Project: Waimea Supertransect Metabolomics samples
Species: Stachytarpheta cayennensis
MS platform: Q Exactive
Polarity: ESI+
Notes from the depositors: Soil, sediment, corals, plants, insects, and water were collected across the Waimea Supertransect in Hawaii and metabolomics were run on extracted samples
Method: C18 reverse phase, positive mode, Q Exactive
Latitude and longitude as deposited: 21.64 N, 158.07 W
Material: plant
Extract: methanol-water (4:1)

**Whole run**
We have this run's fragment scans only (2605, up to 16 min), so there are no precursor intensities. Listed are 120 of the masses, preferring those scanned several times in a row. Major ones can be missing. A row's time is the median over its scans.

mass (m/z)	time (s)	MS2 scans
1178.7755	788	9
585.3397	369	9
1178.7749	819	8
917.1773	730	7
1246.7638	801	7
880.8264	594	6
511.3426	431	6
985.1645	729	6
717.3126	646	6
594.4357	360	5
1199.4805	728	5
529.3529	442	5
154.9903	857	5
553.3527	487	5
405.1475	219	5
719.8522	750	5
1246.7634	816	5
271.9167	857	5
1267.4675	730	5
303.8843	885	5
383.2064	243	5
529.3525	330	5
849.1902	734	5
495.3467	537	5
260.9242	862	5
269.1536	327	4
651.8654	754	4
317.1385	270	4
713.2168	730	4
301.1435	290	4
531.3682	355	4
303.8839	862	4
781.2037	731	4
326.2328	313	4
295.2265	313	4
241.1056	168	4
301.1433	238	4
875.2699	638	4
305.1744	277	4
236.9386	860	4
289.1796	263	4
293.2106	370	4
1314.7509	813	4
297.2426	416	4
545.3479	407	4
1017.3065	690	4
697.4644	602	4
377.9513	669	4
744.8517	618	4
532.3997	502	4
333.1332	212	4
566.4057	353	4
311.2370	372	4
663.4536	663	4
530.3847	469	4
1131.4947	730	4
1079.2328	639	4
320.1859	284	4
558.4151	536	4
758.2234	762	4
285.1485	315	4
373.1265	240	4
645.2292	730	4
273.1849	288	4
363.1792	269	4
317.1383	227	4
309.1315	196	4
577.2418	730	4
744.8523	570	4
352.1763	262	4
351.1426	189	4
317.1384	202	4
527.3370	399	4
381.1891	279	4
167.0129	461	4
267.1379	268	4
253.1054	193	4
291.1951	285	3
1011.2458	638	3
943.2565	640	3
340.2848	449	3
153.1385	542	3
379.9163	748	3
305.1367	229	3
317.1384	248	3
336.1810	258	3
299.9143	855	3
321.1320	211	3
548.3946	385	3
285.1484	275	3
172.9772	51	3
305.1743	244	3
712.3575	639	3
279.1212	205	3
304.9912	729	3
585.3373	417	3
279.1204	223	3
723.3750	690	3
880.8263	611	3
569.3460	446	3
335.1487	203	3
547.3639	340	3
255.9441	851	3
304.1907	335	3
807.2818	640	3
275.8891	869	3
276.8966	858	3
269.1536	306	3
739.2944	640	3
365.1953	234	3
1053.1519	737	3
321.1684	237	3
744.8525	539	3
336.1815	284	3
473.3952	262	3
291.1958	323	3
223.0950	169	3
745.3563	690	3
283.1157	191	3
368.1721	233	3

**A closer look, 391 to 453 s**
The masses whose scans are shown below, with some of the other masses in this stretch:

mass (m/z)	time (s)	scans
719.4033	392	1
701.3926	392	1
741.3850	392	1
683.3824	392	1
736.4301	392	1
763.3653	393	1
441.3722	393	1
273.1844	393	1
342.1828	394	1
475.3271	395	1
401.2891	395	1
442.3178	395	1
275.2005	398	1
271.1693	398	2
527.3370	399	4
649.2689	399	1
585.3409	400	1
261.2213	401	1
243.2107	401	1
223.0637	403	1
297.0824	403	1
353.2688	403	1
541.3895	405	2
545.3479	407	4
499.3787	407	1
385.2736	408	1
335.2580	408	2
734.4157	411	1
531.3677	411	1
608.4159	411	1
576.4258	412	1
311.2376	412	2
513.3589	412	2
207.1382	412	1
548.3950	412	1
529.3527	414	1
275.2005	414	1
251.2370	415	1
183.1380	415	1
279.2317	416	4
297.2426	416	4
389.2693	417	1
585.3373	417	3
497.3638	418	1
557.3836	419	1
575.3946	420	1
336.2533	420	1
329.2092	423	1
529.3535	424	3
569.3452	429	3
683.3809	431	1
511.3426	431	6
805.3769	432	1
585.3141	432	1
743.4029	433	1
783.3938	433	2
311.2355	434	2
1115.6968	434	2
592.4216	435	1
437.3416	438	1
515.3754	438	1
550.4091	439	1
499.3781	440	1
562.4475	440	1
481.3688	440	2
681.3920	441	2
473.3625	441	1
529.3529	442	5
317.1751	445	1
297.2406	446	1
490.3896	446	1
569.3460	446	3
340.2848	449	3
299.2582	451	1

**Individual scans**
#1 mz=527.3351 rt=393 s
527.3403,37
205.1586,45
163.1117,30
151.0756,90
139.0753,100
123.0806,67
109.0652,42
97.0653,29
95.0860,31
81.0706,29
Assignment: Composition C32H47O6+; not identified further.
Assigned peaks:
m/z 81.0706 C6H9+
m/z 95.0860 C7H11+
m/z 97.0653 C6H9O+
m/z 109.0652 C7H9O+
m/z 123.0806 C8H11O+
m/z 139.0753 C8H11O2+
m/z 151.0756 C9H11O2+
m/z 163.1117 C11H15O+
m/z 205.1586 C14H21O+
m/z 527.3403 C32H47O6+ precursor

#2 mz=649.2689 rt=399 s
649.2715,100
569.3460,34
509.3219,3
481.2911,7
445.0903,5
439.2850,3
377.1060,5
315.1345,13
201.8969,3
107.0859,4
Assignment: Small ions: 107.0859 C8H11+.

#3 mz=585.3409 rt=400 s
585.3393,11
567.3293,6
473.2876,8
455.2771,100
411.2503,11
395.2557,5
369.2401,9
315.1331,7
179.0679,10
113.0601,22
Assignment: Ion formula probably C32H50NaO8+.
Assigned peaks:
m/z 113.0601 C6H9O2+
m/z 179.0679 C8H12NaO3+
m/z 369.2401 C22H34NaO3+
m/z 395.2557 C24H36NaO3+
m/z 411.2503 C24H36NaO4+
m/z 455.2771 C26H40NaO5+
m/z 473.2876 C26H42NaO6+
m/z 567.3293 C32H48NaO7+ (loss of H2O)
m/z 585.3393 C32H50NaO8+ precursor

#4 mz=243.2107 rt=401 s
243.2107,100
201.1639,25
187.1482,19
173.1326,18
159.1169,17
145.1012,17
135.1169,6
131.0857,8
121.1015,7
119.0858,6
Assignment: Composition C18H27+; not identified further.
Assigned peaks:
m/z 119.0858 C9H11+
m/z 121.1015 C9H13+
m/z 131.0857 C10H11+
m/z 135.1169 C10H15+
m/z 145.1012 C11H13+ (loss of C7H14)
m/z 159.1169 C12H15+ (loss of C6H12)
m/z 173.1326 C13H17+ (loss of C5H10)
m/z 187.1482 C14H19+ (loss of C4H8)
m/z 201.1639 C15H21+ (loss of C3H6)
m/z 243.2107 C18H27+ precursor

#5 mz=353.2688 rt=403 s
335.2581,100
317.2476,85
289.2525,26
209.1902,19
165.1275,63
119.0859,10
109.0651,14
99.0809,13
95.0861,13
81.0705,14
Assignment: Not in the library, but it fragments like FA 18:2;O offset by +56.0262 = +C3H4O. That gives C21H36O4 ([M+H]+). The link is tentative.
Assigned peaks:
m/z 81.0705 C6H9+
m/z 95.0861 C7H11+
m/z 99.0809 C6H11O+
m/z 119.0859 C9H11+
m/z 165.1275 C11H17O+
m/z 289.2525 C20H33O+ (loss of CH2O2 + H2O)
m/z 317.2476 C21H33O2+ (loss of 2 H2O)
m/z 335.2581 C21H35O3+ (loss of H2O)

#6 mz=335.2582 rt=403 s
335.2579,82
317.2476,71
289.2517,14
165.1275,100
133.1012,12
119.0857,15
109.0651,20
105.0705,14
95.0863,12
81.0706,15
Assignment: Appears at about the same time as scan 5, and together they fit one molecule, C21H36O4, as [M+H]+ there and [M+H-H2O]+ here. The ion is then C21H35O3+.
Assigned peaks:
m/z 81.0706 C6H9+
m/z 95.0863 C7H11+
m/z 105.0705 C8H9+
m/z 109.0651 C7H9O+
m/z 119.0857 C9H11+
m/z 133.1012 C10H13+
m/z 165.1275 C11H17O+
m/z 317.2476 C21H33O2+ (loss of H2O)
m/z 335.2579 C21H35O3+ precursor

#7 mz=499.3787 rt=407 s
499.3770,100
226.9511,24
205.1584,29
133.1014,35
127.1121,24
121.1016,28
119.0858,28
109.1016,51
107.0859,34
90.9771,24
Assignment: Composition C32H51O4+; not identified further. Class: Prenol lipids.
Assigned peaks:
m/z 107.0859 C8H11+
m/z 109.1016 C8H13+
m/z 119.0858 C9H11+
m/z 121.1016 C9H13+
m/z 127.1121 C8H15O+
m/z 133.1014 C10H13+
m/z 205.1584 C14H21O+
m/z 499.3770 C32H51O4+ precursor

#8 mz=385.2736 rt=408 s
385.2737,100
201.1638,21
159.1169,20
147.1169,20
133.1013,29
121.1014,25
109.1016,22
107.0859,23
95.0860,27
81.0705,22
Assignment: Composition C25H37O3+; not identified further. Class: Prenol lipids.
Assigned peaks:
m/z 81.0705 C6H9+
m/z 95.0860 C7H11+
m/z 107.0859 C8H11+
m/z 109.1016 C8H13+
m/z 121.1014 C9H13+
m/z 133.1013 C10H13+
m/z 147.1169 C11H15+
m/z 159.1169 C12H15+
m/z 201.1638 C15H21+
m/z 385.2737 C25H37O3+ precursor

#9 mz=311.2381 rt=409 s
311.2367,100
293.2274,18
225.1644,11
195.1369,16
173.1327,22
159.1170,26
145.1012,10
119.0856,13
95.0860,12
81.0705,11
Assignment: Composition C22H31O+; not identified further.
Assigned peaks:
m/z 81.0705 C6H9+
m/z 95.0860 C7H11+
m/z 119.0856 C9H11+
m/z 145.1012 C11H13+
m/z 159.1170 C12H15+
m/z 173.1327 C13H17+
m/z 225.1644 C17H21+ (loss of C5H10O)
m/z 293.2274 C22H29+ (loss of H2O)
m/z 311.2367 C22H31O+ precursor

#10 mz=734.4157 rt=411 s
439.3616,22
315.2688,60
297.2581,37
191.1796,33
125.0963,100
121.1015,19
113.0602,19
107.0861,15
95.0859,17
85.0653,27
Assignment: Small ions: 125.0963 C8H13O+, 121.1015 C9H13+, 113.0602 C6H9O2+, 107.0861 C8H11+, 95.0859 C7H11+, 85.0653 C5H9O+.

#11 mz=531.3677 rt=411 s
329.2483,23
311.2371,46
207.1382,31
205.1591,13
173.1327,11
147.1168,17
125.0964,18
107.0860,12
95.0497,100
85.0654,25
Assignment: Ion formula probably C32H51O6+.
Assigned peaks:
m/z 85.0654 C5H9O+
m/z 95.0497 C6H7O+
m/z 107.0860 C8H11+
m/z 125.0964 C8H13O+
m/z 147.1168 C11H15+
m/z 173.1327 C13H17+
m/z 205.1591 C14H21O+
m/z 207.1382 C13H19O2+
m/z 311.2371 C22H31O+
m/z 329.2483 C22H33O2+

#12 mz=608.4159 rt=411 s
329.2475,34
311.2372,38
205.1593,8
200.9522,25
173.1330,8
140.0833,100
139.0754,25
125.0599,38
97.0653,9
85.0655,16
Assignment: Ion formula probably C34H58NO8+.
Assigned peaks:
m/z 85.0655 C5H9O+
m/z 97.0653 C6H9O+
m/z 125.0599 C7H9O2+
m/z 139.0754 C8H11O2+
m/z 173.1330 C13H17+
m/z 205.1593 C14H21O+
m/z 311.2372 C22H31O+
m/z 329.2475 C22H33O2+

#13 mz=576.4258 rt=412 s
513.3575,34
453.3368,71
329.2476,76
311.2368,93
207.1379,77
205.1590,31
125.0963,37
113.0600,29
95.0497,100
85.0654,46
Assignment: C34H58NO6+; most likely C34H54O6 as [M+NH4]+. No structure assigned.
Assigned peaks:
m/z 85.0654 C5H9O+
m/z 95.0497 C6H7O+
m/z 113.0600 C6H9O2+
m/z 125.0963 C8H13O+
m/z 205.1590 C14H21O+
m/z 207.1379 C13H19O2+
m/z 311.2368 C22H31O+
m/z 329.2476 C22H33O2+
m/z 513.3575 C32H49O5+

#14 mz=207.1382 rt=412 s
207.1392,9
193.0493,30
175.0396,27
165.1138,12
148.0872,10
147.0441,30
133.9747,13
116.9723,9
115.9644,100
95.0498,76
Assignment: Ion formula probably C13H19O2+. Much of the strong signal is not assigned to this ion.

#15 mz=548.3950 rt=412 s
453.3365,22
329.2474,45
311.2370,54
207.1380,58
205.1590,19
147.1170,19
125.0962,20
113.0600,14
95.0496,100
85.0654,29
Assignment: C32H54NO6+; most likely C32H50O6 as [M+NH4]+. No structure assigned.
Assigned peaks:
m/z 85.0654 C5H9O+
m/z 95.0496 C6H7O+
m/z 113.0600 C6H9O2+
m/z 125.0962 C8H13O+
m/z 147.1170 C11H15+
m/z 205.1590 C14H21O+
m/z 207.1380 C13H19O2+
m/z 311.2370 C22H31O+
m/z 329.2474 C22H33O2+
m/z 453.3365 C30H45O3+

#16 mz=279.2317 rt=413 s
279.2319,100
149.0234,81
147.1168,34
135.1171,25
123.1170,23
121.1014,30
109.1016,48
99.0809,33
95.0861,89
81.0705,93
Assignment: Composition C18H31O2+; not identified further. Class: Fatty Acyls.
Assigned peaks:
m/z 81.0705 C6H9+
m/z 95.0861 C7H11+
m/z 99.0809 C6H11O+
m/z 109.1016 C8H13+
m/z 121.1014 C9H13+
m/z 123.1170 C9H15+
m/z 135.1171 C10H15+
m/z 147.1168 C11H15+
m/z 279.2319 C18H31O2+ precursor

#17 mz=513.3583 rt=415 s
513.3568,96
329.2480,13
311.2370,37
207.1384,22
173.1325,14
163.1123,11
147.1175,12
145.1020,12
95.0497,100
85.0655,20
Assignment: Composition C32H49O5+; not identified further.
Assigned peaks:
m/z 85.0655 C5H9O+
m/z 95.0497 C6H7O+
m/z 145.1020 C11H13+
m/z 147.1175 C11H15+
m/z 163.1123 C11H15O+
m/z 173.1325 C13H17+
m/z 207.1384 C13H19O2+
m/z 311.2370 C22H31O+
m/z 329.2480 C22H33O2+
m/z 513.3568 C32H49O5+ precursor

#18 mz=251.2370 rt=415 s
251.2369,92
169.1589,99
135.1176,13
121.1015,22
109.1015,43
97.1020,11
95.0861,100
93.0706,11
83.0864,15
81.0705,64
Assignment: Composition C17H31O+; not identified further. Class: Organooxygen compounds.
Assigned peaks:
m/z 81.0705 C6H9+
m/z 83.0864 C6H11+
m/z 93.0706 C7H9+
m/z 95.0861 C7H11+
m/z 97.1020 C7H13+
m/z 109.1015 C8H13+
m/z 121.1015 C9H13+
m/z 135.1176 C10H15+
m/z 169.1589 C11H21O+ (loss of C6H10)
m/z 251.2369 C17H31O+ precursor

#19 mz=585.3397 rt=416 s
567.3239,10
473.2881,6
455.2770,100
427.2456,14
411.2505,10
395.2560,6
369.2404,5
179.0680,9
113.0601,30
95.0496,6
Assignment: Ion formula probably C32H50NaO8+.
Assigned peaks:
m/z 95.0496 C6H7O+
m/z 113.0601 C6H9O2+
m/z 179.0680 C8H12NaO3+
m/z 369.2404 C22H34NaO3+
m/z 395.2560 C24H36NaO3+
m/z 411.2505 C24H36NaO4+
m/z 427.2456 C24H36NaO5+
m/z 455.2770 C26H40NaO5+
m/z 473.2881 C26H42NaO6+

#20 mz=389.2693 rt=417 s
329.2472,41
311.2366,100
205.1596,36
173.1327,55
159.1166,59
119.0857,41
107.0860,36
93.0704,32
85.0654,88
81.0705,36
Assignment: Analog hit: Pregnenolone acetate | CC(=O)OC1CCC2(C)C(=CCC3C2CCC2(C)C(C(C)=O)CCC32)C1 | [M+H]+ | delta +30.0106 | +CH2O. Ion C24H37O4+, neutral C24H36O4. The link is tentative.
Assigned peaks:
m/z 81.0705 C6H9+
m/z 85.0654 C5H9O+
m/z 93.0704 C7H9+
m/z 107.0860 C8H11+
m/z 119.0857 C9H11+
m/z 159.1166 C12H15+
m/z 173.1327 C13H17+
m/z 205.1596 C14H21O+
m/z 311.2366 C22H31O+ (loss of C2H6O3)
m/z 329.2472 C22H33O2+ (loss of C2H4O2)

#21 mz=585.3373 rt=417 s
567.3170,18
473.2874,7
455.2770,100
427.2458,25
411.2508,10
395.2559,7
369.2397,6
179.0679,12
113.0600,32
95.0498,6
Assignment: Ion formula probably C32H50NaO8+.
Assigned peaks:
m/z 95.0498 C6H7O+
m/z 113.0600 C6H9O2+
m/z 179.0679 C8H12NaO3+
m/z 369.2397 C22H34NaO3+
m/z 395.2559 C24H36NaO3+
m/z 411.2508 C24H36NaO4+
m/z 427.2458 C24H36NaO5+
m/z 455.2770 C26H40NaO5+
m/z 473.2874 C26H42NaO6+

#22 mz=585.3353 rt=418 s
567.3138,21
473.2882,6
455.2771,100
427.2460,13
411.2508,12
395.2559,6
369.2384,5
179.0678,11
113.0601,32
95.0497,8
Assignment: Small ions: 113.0601 C6H9O2+, 95.0497 C6H7O+.

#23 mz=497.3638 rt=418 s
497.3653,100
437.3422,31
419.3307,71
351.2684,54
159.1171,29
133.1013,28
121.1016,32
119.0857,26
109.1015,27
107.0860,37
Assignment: Composition C32H49O4+; not identified further. Class: Prenol lipids.
Assigned peaks:
m/z 107.0860 C8H11+
m/z 109.1015 C8H13+
m/z 119.0857 C9H11+
m/z 121.1016 C9H13+
m/z 133.1013 C10H13+
m/z 159.1171 C12H15+
m/z 351.2684 C25H35O+
m/z 419.3307 C30H43O+ (loss of C2H6O3)
m/z 437.3422 C30H45O2+ (loss of C2H4O2)
m/z 497.3653 C32H49O4+ precursor

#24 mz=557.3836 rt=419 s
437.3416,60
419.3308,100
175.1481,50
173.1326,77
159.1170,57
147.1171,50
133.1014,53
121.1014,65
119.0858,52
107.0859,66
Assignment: C34H53O6+; most likely C34H52O6 as [M+H]+. No structure assigned. Class: Prenol lipids.
Assigned peaks:
m/z 107.0859 C8H11+
m/z 119.0858 C9H11+
m/z 121.1014 C9H13+
m/z 133.1014 C10H13+
m/z 147.1171 C11H15+
m/z 159.1170 C12H15+
m/z 173.1326 C13H17+
m/z 175.1481 C13H19+
m/z 419.3308 C30H43O+
m/z 437.3416 C30H45O2+

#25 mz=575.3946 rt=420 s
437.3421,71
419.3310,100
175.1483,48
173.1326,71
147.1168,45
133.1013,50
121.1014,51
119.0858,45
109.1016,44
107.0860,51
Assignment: Ion formula probably C34H55O7+.
Assigned peaks:
m/z 107.0860 C8H11+
m/z 109.1016 C8H13+
m/z 119.0858 C9H11+
m/z 121.1014 C9H13+
m/z 133.1013 C10H13+
m/z 147.1168 C11H15+
m/z 173.1326 C13H17+
m/z 175.1483 C13H19+
m/z 437.3421 C30H45O2+
Possible structures for C34H54O7 [M+H]+ (probability):
0.14 CC(=O)OC(CC(C)C1=C2CC(OC(C)=O)C3C4(C)CC(O)C(O)C(C)(C)C4CCC3(C)C2(C)CC1)C1OC1(C)C
0.86 other

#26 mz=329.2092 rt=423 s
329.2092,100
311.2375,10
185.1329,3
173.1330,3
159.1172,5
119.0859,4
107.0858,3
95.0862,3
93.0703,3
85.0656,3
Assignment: Ion formula probably C19H30NaO3+.
Assigned peaks:
m/z 85.0656 C5H9O+
m/z 93.0703 C7H9+
m/z 95.0862 C7H11+
m/z 107.0858 C8H11+
m/z 119.0859 C9H11+
m/z 159.1172 C12H15+
m/z 173.1330 C13H17+
m/z 185.1329 C14H17+
m/z 329.2092 C19H30NaO3+ precursor

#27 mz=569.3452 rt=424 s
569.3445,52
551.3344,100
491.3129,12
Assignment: Ion formula probably C32H50NaO7+.
Assigned peaks:
m/z 491.3129 C30H44NaO4+ (loss of C2H6O3)
m/z 551.3344 C32H48NaO6+ (loss of H2O)
m/z 569.3445 C32H50NaO7+ precursor

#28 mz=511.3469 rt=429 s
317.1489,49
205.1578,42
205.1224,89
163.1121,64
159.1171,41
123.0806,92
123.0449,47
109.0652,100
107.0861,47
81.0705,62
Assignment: Small ions: 163.1121 C11H15O+, 159.1171 C12H15+, 123.0806 C8H11O+, 123.0449 C7H7O2+, 109.0652 C7H9O+, 107.0861 C8H11+, 81.0705 C6H9+.

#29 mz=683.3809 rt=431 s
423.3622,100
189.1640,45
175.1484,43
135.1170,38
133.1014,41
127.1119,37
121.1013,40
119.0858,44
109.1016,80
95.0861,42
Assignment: Ranked ion formulas (unconfirmed): C39H55O10+ 0.22. Small ions: 135.1170 C10H15+, 133.1014 C10H13+, 127.1119 C8H15O+, 121.1013 C9H13+, 119.0858 C9H11+, 109.1016 C8H13+, 95.0861 C7H11+.

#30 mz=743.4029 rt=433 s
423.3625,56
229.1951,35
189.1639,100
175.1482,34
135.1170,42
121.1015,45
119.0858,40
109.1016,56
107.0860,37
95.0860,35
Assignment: Ranked ion formulas (unconfirmed): C41H59O12+ 0.14. Small ions: 135.1170 C10H15+, 121.1015 C9H13+, 119.0858 C9H11+, 109.1016 C8H13+, 107.0860 C8H11+, 95.0860 C7H11+.

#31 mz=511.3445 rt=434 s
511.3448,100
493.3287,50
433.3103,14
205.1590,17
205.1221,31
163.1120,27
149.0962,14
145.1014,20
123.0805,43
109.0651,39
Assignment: Composition C32H47O5+; not identified further.
Assigned peaks:
m/z 109.0651 C7H9O+
m/z 123.0805 C8H11O+
m/z 145.1014 C11H13+
m/z 149.0962 C10H13O+
m/z 163.1120 C11H15O+
m/z 205.1221 C13H17O2+
m/z 205.1590 C14H21O+
m/z 433.3103 C30H41O2+ (loss of C2H6O3)
m/z 511.3448 C32H47O5+ precursor

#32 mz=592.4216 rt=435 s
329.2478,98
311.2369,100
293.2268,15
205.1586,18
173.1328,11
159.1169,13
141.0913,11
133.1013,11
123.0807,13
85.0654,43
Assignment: C34H58NO7+; most likely C34H54O7 as [M+NH4]+. No structure assigned.
Assigned peaks:
m/z 85.0654 C5H9O+
m/z 123.0807 C8H11O+
m/z 133.1013 C10H13+
m/z 141.0913 C8H13O2+
m/z 159.1169 C12H15+
m/z 173.1328 C13H17+
m/z 205.1586 C14H21O+
m/z 293.2268 C22H29+
m/z 311.2369 C22H31O+
m/z 329.2478 C22H33O2+

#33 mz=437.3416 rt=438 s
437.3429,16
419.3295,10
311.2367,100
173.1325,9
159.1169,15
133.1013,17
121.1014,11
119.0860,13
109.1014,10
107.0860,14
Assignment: Composition C30H45O2+; not identified further.
Assigned peaks:
m/z 107.0860 C8H11+
m/z 109.1014 C8H13+
m/z 119.0860 C9H11+
m/z 121.1014 C9H13+
m/z 133.1013 C10H13+
m/z 159.1169 C12H15+
m/z 173.1325 C13H17+
m/z 311.2367 C22H31O+
m/z 437.3429 C30H45O2+ precursor

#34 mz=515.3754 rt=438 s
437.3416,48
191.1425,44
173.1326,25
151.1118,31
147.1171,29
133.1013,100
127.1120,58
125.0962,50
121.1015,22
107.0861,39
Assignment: C32H51O5+; most likely C32H50O5 as [M+H]+. No structure assigned.
Assigned peaks:
m/z 107.0861 C8H11+
m/z 121.1015 C9H13+
m/z 125.0962 C8H13O+
m/z 127.1120 C8H15O+
m/z 133.1013 C10H13+
m/z 147.1171 C11H15+
m/z 151.1118 C10H15O+
m/z 173.1326 C13H17+
m/z 191.1425 C13H19O+
m/z 437.3416 C30H45O2+ (loss of C2H6O3)

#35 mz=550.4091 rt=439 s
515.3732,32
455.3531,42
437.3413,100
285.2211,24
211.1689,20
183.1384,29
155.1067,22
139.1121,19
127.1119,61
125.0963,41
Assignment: Ion formula probably C32H56NO6+.
Assigned peaks:
m/z 125.0963 C8H13O+
m/z 127.1119 C8H15O+
m/z 139.1121 C9H15O+
m/z 155.1067 C9H15O2+
m/z 183.1384 C11H19O2+
m/z 211.1689 C13H23O2+
m/z 285.2211 C20H29O+
m/z 437.3413 C30H45O2+
m/z 455.3531 C30H47O3+
m/z 515.3732 C32H51O5+ (loss of H2O + NH3)
Possible structures for C32H52O6 [M+NH4]+ (probability):
0.14 alisol A 24-acetate, CC(=O)OC(C(O)CC(C)C1=C2CC(O)C3C4(C)CCC(=O)C(C)(C)C4CCC3(C)C2(C)CC1)C(C)(C)O
0.86 other

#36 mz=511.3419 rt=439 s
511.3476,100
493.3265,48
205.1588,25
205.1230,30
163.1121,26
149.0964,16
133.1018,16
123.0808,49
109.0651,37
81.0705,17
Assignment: Small ions: 163.1121 C11H15O+, 149.0964 C10H13O+, 133.1018 C10H13+, 123.0808 C8H11O+, 109.0651 C7H9O+, 81.0705 C6H9+.

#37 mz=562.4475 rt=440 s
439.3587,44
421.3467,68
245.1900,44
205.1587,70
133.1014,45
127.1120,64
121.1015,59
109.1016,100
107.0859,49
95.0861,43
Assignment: C34H60NO5+; most likely C34H56O5 as [M+NH4]+. No structure assigned.
Assigned peaks:
m/z 95.0861 C7H11+
m/z 107.0859 C8H11+
m/z 109.1016 C8H13+
m/z 121.1015 C9H13+
m/z 127.1120 C8H15O+
m/z 133.1014 C10H13+
m/z 205.1587 C14H21O+
m/z 245.1900 C17H25O+

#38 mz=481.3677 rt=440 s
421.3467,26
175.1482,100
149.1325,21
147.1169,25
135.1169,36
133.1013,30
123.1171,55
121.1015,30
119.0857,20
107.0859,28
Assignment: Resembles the [M+H-H2O]+ spectrum of methyl betulonate (C=C(C)C1CCC2(C(=O)OC)CCC3(C)C(CCC4C5(C)CCC(=O)C(C)(C)C5CCC43C)C12, m/z 451.3571); the precursor differs by +CH2O. That gives C32H49O3+. The scaffold is a hypothesis.
Assigned peaks:
m/z 107.0859 C8H11+
m/z 119.0857 C9H11+
m/z 121.1015 C9H13+
m/z 123.1171 C9H15+
m/z 133.1013 C10H13+
m/z 135.1169 C10H15+
m/z 147.1169 C11H15+
m/z 149.1325 C11H17+
m/z 175.1482 C13H19+
m/z 421.3467 C30H45O+ (loss of C2H4O2)

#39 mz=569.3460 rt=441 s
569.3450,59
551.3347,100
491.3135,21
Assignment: Ion formula probably C32H50NaO7+.
Assigned peaks:
m/z 491.3135 C30H44NaO4+ (loss of C2H6O3)
m/z 551.3347 C32H48NaO6+ (loss of H2O)
m/z 569.3450 C32H50NaO7+ precursor

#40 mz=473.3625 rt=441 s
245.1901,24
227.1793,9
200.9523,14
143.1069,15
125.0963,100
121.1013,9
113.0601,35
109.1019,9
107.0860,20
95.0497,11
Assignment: Composition C30H49O4+; not identified further.
Assigned peaks:
m/z 95.0497 C6H7O+
m/z 107.0860 C8H11+
m/z 109.1019 C8H13+
m/z 113.0601 C6H9O2+
m/z 121.1013 C9H13+
m/z 125.0963 C8H13O+
m/z 143.1069 C8H15O2+
m/z 227.1793 C17H23+
m/z 245.1901 C17H25O+

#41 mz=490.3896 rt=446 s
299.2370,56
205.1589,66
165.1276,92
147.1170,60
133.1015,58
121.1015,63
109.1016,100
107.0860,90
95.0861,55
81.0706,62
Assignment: Ion formula probably C30H52NO4+.
Assigned peaks:
m/z 81.0706 C6H9+
m/z 95.0861 C7H11+
m/z 107.0860 C8H11+
m/z 109.1016 C8H13+
m/z 121.1015 C9H13+
m/z 133.1015 C10H13+
m/z 147.1170 C11H15+
m/z 165.1276 C11H17O+
m/z 205.1589 C14H21O+
m/z 299.2370 C21H31O+

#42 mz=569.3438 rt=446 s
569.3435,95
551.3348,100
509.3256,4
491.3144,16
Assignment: Ion formula probably C32H50NaO7+.
Assigned peaks:
m/z 509.3256 C30H46NaO5+ (loss of C2H4O2)
m/z 551.3348 C32H48NaO6+ (loss of H2O)
m/z 569.3435 C32H50NaO7+ precursor
Possible structures for C32H50O7 [M+Na]+ (probability):
0.07 CC(=O)OC(C)(C)C1OC23OC1CC(C)C2C1(C)CCC24CC25CCC(O)C(C)(C)C5CC(O)C4C1(C)C3O
0.04 CC(=O)OC1CCC23CC24CCC2(C)C5C(C)CC6OC5(OC6C(C)(C)O)C(O)C2(C)C4C(O)CC3C1(C)C
0.89 other

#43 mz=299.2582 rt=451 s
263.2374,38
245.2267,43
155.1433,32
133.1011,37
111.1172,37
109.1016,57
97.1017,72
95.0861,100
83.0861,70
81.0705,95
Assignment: Composition C18H35O3+; not identified further.
Assigned peaks:
m/z 81.0705 C6H9+
m/z 83.0861 C6H11+
m/z 95.0861 C7H11+
m/z 97.1017 C7H13+
m/z 109.1016 C8H13+
m/z 111.1172 C8H15+
m/z 133.1011 C10H13+
m/z 155.1433 C10H19O+
m/z 245.2267 C18H29+ (loss of 3 H2O)
m/z 263.2374 C18H31O+ (loss of 2 H2O)

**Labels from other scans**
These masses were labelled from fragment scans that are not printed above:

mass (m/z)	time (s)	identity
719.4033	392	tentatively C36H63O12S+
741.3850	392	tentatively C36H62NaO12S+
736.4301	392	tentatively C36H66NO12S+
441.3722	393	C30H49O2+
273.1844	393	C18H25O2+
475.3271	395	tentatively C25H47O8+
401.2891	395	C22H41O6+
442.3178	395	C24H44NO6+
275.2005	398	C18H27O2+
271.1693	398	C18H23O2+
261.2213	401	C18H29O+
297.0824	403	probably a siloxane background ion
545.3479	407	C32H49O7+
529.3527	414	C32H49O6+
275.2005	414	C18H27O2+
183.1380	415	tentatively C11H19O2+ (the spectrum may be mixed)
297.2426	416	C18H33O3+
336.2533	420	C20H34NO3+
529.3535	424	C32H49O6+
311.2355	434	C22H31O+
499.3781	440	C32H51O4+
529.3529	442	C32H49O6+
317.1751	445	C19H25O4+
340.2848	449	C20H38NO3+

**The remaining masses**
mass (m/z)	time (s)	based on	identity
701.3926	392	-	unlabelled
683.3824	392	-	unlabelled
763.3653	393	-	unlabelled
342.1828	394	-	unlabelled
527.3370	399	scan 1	C32H47O6+
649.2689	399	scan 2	unlabelled
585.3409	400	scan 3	tentatively C32H50NaO8+
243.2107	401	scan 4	C18H27+
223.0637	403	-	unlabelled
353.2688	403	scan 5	probably C21H36O4 [M+H]+
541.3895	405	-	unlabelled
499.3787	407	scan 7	C32H51O4+
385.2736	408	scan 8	C25H37O3+
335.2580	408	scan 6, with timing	probably [M+H-H2O]+ of the molecule that gives 353.2688 (C21H36O4)
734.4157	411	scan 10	unlabelled
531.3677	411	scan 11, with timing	probably [M+H]+ of the molecule that gives 548.3950 (C32H50O6)
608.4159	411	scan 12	tentatively C34H58NO8+
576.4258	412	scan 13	probably C34H54O6 [M+NH4]+
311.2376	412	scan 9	C22H31O+
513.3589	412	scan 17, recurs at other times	C32H49O5+ (perhaps background, or a peak's tail)
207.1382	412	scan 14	tentatively C13H19O2+ (the spectrum may be mixed)
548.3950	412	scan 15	probably C32H50O6 [M+NH4]+
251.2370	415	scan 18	C17H31O+
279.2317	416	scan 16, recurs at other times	C18H31O2+ (perhaps background, or a peak's tail)
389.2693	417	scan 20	probably C24H36O4 [M+H]+
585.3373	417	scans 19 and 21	tentatively C32H50NaO8+
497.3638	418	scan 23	C32H49O4+
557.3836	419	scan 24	probably C34H52O6 [M+H]+
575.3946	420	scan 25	tentatively C34H55O7+
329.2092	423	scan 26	tentatively C19H30NaO3+
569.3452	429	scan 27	tentatively C32H50NaO7+
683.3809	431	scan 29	unlabelled
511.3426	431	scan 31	C32H47O5+
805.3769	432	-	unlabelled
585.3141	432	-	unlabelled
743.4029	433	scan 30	unlabelled
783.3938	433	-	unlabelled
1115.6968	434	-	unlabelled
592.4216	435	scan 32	probably C34H54O7 [M+NH4]+
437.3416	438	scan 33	C30H45O2+
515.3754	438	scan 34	probably C32H50O5 [M+H]+
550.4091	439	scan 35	tentatively C32H56NO6+
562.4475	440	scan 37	probably C34H56O5 [M+NH4]+
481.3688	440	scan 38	C32H49O3+
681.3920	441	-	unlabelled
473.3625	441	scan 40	C30H49O4+
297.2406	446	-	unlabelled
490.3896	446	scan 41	tentatively C30H52NO4+
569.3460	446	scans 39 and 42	tentatively C32H50NaO7+
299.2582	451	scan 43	C18H35O3+

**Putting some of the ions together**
- At 403 s, 2 masses probably come from one molecule, C21H36O4: 353.2688 [M+H]+ and 335.2580 [M+H-H2O]+.
- At 412 s, 2 masses probably come from one molecule, C32H50O6: 548.3950 [M+NH4]+ and 531.3677 [M+H]+.